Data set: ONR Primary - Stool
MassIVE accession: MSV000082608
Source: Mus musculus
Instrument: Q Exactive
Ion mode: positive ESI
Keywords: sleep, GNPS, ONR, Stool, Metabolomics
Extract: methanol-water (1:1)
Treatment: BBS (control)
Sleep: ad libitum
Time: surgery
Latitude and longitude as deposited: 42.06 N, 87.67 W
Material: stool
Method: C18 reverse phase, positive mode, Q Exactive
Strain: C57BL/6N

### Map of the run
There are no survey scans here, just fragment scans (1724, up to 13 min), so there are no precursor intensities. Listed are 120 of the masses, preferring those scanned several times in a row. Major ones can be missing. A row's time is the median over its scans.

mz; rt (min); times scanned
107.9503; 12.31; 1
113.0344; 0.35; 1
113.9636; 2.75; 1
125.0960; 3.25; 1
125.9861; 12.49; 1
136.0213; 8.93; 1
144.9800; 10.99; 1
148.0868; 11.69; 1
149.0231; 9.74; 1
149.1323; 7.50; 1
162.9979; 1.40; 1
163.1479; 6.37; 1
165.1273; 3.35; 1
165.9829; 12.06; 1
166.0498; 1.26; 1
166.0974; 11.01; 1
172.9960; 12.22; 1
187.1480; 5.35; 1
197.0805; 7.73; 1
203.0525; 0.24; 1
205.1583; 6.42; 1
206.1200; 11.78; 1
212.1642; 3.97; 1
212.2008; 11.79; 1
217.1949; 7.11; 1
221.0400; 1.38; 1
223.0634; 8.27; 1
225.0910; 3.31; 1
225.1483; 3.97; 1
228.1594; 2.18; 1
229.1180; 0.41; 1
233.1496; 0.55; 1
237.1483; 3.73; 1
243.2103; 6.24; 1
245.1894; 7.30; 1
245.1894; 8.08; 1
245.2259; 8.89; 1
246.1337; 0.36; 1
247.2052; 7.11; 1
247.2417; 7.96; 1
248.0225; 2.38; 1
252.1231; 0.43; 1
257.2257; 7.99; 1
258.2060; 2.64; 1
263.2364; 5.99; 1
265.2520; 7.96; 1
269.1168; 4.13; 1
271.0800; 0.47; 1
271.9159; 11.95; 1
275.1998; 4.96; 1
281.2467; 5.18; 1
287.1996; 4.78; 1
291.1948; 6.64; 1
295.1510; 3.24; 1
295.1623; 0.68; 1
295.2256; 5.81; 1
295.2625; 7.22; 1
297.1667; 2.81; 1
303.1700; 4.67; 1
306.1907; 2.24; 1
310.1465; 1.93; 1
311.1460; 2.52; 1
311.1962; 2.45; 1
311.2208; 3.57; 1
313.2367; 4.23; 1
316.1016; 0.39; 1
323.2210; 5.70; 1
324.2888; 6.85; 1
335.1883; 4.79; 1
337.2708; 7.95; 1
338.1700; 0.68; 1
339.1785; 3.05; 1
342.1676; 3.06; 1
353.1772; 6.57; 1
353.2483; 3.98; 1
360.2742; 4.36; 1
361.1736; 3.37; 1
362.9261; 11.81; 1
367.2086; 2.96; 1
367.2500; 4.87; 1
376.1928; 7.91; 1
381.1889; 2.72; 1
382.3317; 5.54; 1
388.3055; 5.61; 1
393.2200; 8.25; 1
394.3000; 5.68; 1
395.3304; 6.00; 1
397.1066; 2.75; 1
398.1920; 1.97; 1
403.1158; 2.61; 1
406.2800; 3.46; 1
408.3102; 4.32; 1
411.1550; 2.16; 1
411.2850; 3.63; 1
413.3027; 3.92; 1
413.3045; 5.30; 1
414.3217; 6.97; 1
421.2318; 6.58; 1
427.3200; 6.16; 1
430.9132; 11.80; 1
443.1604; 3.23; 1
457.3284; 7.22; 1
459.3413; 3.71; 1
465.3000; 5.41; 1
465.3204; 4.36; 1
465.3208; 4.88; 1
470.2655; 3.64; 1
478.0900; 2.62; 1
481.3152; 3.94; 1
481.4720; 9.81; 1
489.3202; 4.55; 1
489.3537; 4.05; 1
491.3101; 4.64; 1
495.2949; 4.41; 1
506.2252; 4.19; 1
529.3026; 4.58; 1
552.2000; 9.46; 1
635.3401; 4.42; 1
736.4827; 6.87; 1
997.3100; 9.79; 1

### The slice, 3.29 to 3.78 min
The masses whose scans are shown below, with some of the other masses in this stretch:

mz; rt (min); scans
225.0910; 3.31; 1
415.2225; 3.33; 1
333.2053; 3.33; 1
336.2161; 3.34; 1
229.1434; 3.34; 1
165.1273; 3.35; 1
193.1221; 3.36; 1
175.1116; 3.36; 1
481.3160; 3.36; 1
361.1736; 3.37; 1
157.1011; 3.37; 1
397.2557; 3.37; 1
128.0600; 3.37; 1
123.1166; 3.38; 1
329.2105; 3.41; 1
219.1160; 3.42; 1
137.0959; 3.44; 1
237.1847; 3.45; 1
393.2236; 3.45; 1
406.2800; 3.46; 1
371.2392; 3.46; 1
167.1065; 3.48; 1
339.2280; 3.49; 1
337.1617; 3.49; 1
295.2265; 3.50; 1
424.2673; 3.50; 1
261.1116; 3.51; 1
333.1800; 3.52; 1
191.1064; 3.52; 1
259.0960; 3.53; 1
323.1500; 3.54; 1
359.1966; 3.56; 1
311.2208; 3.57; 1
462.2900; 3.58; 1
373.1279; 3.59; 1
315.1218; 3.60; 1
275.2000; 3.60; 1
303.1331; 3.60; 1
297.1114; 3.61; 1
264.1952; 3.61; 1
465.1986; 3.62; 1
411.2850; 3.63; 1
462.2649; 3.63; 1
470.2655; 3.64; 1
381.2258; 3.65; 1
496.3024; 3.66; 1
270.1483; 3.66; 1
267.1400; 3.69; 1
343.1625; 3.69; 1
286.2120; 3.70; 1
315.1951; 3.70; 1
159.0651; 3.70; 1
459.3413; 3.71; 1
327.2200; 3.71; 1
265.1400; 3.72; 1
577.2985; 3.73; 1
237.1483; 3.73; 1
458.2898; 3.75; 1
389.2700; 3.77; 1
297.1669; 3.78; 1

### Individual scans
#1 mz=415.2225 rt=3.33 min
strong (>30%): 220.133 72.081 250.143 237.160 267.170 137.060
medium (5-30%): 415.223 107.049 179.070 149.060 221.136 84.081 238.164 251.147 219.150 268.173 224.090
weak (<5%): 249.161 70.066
Assigned product ions: 250.143 C14H20NO3+, 237.160 C13H21N2O2+, 220.133 C13H18NO2+, 72.081 C4H10N+. Likely formula C23H30N2O5 ([M+H]+, ion C23H31N2O5+).
Ranked candidates for C23H30N2O5 [M+H]+:
  0.21 COc1cc(CCC(=O)NCCCCNC(=O)CCc2ccc(O)cc2)ccc1O (in silico)
  0.79 other

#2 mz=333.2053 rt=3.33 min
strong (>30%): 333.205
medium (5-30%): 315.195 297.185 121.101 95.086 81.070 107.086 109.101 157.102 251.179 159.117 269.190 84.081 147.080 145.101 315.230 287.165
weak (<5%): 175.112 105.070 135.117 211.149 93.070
Fragments: 315.195 C20H27O3+, 297.185 C20H25O2+. Precursor ion composition C20H29O4+; no structure assigned.

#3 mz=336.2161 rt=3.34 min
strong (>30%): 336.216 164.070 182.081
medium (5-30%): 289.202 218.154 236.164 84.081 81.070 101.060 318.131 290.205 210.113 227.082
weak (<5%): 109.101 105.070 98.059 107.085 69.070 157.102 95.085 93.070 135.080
Composition C19H30NO4+; not identified further.

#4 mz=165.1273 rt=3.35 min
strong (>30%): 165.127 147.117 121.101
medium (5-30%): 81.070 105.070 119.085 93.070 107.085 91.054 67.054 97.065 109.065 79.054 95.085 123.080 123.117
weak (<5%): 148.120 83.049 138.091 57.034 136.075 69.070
Assigned ions: 147.117 C11H15+, 121.101 C9H13+, 81.070 C6H9+. Composition C11H17O+; not identified further. Class: Organooxygen compounds. May be an in-source fragment.

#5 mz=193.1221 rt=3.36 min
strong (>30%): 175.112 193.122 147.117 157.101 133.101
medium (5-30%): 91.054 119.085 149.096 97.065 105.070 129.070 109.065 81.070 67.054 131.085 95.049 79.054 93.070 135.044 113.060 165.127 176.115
Peaks explained: 175.112 C12H15O+, 157.101 C12H13+, 147.117 C11H15+, 133.101 C10H13+, 119.085 C9H11+, 91.054 C7H7+. Composition C12H17O2+; not identified further.

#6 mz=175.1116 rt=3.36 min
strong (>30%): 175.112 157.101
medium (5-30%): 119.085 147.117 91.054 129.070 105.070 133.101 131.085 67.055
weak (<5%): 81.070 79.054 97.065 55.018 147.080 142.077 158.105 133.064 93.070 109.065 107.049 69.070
Fragments: 157.101 C12H13+, 147.117 C11H15+, 119.085 C9H11+. Composition C12H15O+; not identified further. May be an in-source fragment.

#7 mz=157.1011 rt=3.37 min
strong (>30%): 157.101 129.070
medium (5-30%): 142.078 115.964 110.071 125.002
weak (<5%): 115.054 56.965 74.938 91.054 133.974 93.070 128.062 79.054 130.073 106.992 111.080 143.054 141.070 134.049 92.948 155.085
Composition C12H13+; not identified further.

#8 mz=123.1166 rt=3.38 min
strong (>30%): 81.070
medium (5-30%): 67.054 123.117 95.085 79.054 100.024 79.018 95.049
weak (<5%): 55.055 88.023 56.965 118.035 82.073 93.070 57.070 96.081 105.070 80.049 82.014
Fragment formulas: 95.085 C7H11+, 81.070 C6H9+, 79.054 C6H7+, 67.054 C5H7+, 55.055 C4H7+. Composition C9H15+; not identified further. May be an in-source fragment.

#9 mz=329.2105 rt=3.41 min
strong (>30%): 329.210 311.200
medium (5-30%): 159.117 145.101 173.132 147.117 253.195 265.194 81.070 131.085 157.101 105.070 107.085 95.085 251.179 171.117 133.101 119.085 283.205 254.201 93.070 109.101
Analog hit: Gitoxigenin | CC12CCC(O)CC1CCC1C2CCC2(C)C(C3=CC(=O)OC3)C(O)CC12O | [M+H-H2O]+ | delta -44.0262 | -C2H4O. (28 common, 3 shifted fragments) Ion formula C21H29O3+. Treat the relationship as a lead only.

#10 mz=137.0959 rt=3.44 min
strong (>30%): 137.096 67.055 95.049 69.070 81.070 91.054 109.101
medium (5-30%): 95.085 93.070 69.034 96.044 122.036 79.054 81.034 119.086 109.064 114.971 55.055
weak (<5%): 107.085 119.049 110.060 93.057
Assigned product ions: 95.049 C6H7O+, 81.070 C6H9+, 69.070 C5H9+, 67.055 C5H7+. Composition C9H13O+; not identified further.

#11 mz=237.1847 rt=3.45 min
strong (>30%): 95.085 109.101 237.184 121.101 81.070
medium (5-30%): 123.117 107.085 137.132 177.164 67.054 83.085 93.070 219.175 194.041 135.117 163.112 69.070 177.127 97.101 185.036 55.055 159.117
Likely formula C15H24O2 ([M+H]+, ion C15H25O2+).

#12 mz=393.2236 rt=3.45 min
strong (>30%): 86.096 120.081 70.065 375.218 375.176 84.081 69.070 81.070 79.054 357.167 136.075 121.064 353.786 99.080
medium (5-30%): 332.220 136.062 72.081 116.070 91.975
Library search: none. No confident formula. Small ions: 120.081 C8H10N+, 86.096 C5H12N+, 84.081 C5H10N+, 70.065 C4H8N+, 69.070 C5H9+. Often a marker: 120.081 (phenylalanine immonium), 86.096 (leucine or isoleucine immonium), 84.081 (lysine or pipecolate immonium); isomers are possible.

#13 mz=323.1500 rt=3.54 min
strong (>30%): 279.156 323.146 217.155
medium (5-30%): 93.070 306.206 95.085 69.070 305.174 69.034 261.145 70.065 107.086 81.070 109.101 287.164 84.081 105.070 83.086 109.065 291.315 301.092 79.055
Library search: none. No confident formula. Small ions: 95.085 C7H11+, 93.070 C7H9+, 70.065 C4H8N+, 69.070 C5H9+, 69.034 C4H5O+.

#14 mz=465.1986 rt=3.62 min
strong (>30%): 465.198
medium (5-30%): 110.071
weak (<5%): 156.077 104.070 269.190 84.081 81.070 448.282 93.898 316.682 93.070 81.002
Likely formula C24H30N2O6 ([M+Na]+, ion C24H30N2NaO6+). This ion alone may not settle the call.

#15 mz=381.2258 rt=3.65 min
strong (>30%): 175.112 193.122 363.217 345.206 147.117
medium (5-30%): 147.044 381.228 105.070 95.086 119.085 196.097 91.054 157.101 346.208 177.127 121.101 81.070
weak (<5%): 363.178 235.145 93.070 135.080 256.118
Assigned ions: 193.122 C12H17O2+, 175.112 C12H15O+. Composition C21H33O6+; not identified further.

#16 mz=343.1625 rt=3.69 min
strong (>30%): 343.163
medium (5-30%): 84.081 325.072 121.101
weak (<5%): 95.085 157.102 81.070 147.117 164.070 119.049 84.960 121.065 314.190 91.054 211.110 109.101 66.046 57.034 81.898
Tentative composition C17H24N2NaO4+. A better scan would help confirm this.

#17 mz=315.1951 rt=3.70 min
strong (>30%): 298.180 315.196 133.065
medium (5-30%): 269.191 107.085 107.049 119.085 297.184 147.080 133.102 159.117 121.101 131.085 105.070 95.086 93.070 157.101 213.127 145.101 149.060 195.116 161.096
Assigned ions: 269.191 C19H25O+, 133.065 C9H9O+, 107.085 C8H11+, 107.049 C7H7O+. Tentative composition C20H27O3+.

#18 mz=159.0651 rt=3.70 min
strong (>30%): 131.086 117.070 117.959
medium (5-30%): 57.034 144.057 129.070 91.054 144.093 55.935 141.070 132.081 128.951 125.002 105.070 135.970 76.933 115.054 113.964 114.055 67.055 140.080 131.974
Tentative composition C7H11O4+. A better scan would help confirm this.

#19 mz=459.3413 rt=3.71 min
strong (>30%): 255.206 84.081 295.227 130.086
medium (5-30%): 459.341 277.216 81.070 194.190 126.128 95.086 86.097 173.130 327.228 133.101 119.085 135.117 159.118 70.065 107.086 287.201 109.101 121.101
Likely formula C24H46N2O6 ([M+H]+, ion C24H47N2O6+).

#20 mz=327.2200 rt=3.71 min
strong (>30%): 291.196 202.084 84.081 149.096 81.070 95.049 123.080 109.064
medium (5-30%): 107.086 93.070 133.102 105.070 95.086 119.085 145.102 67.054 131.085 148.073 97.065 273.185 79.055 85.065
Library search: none. No confident formula. Small ions: 149.096 C10H13O+, 123.080 C8H11O+, 95.049 C6H7O+, 84.081 C5H10N+, 81.070 C6H9+. Often a marker: 84.081 (lysine or pipecolate immonium); isomers are possible.

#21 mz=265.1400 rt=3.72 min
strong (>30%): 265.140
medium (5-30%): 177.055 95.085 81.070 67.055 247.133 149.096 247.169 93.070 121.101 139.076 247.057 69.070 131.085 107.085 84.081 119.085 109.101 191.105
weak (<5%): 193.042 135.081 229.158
Tentative composition C10H21N2O6+. May be an in-source fragment.

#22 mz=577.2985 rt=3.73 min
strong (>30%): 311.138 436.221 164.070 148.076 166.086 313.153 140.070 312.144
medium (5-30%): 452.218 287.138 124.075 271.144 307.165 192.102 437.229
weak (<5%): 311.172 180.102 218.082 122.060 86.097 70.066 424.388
Tentative composition C32H41N4O6+.

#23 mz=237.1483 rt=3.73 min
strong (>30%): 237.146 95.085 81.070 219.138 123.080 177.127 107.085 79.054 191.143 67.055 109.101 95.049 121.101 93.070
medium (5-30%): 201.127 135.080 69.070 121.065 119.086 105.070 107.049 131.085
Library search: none. No confident formula. Precursor loses H2O to 219.138, 2 H2O to 201.127, CH2O2 to 191.143, C2H4O2 to 177.127. Small ions: 123.080 C8H11O+, 107.085 C8H11+, 95.085 C7H11+, 81.070 C6H9+, 79.054 C6H7+.

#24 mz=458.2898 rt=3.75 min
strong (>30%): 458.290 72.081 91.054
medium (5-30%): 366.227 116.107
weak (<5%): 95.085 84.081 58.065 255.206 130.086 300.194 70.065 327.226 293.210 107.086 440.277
Tentative composition C27H40NO5+.

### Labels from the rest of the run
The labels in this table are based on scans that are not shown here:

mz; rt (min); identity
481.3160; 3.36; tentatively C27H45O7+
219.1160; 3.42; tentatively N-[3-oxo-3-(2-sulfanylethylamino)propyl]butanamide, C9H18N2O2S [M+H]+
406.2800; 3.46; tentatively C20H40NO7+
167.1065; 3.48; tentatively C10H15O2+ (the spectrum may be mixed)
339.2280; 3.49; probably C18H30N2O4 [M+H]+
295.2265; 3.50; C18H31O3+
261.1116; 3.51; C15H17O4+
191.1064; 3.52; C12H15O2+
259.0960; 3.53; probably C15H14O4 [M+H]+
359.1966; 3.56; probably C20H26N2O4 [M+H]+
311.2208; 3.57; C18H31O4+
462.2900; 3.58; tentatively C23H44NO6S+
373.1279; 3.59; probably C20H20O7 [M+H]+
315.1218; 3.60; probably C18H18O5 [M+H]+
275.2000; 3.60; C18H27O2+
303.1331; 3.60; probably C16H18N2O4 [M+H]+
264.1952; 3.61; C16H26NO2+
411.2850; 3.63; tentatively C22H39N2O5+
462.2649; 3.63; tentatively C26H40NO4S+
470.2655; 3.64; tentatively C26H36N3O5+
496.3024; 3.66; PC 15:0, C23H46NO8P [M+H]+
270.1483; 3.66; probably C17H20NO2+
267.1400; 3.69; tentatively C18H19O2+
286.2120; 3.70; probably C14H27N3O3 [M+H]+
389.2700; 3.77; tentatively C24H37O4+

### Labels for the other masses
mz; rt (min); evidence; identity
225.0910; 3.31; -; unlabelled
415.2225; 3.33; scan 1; probably C23H30N2O5 [M+H]+
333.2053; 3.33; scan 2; C20H29O4+
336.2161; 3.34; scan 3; C19H30NO4+
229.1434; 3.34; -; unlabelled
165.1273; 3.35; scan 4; C11H17O+
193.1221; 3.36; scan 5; C12H17O2+
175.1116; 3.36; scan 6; C12H15O+
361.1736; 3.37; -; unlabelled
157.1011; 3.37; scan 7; C12H13+
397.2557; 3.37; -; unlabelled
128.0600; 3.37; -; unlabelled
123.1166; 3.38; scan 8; C9H15+
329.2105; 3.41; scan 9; C21H29O3+
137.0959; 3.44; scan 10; C9H13O+
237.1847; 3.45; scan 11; probably C15H24O2 [M+H]+
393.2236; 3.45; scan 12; unlabelled
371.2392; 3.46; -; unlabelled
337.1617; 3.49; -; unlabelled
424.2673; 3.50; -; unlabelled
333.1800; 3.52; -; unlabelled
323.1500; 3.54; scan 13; unlabelled
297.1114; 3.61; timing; probably [M+H-H2O]+ of the molecule that gives 315.1218 (C18H18O5)
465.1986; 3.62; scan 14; probably C24H30N2O6 [M+Na]+
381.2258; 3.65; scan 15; C21H33O6+
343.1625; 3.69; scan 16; tentatively C17H24N2NaO4+
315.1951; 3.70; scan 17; tentatively C20H27O3+
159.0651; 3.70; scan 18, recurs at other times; tentatively C7H11O4+ (perhaps background, or a peak's tail)
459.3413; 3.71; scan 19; probably C24H46N2O6 [M+H]+
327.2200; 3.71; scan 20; unlabelled
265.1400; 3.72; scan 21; tentatively C10H21N2O6+
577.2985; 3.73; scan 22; tentatively C32H41N4O6+
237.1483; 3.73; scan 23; unlabelled
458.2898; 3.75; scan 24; tentatively C27H40NO5+
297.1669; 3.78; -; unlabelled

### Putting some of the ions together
- At 3.60 min, 2 masses probably come from one molecule, C18H18O5: 315.1218 [M+H]+ and 297.1114 [M+H-H2O]+.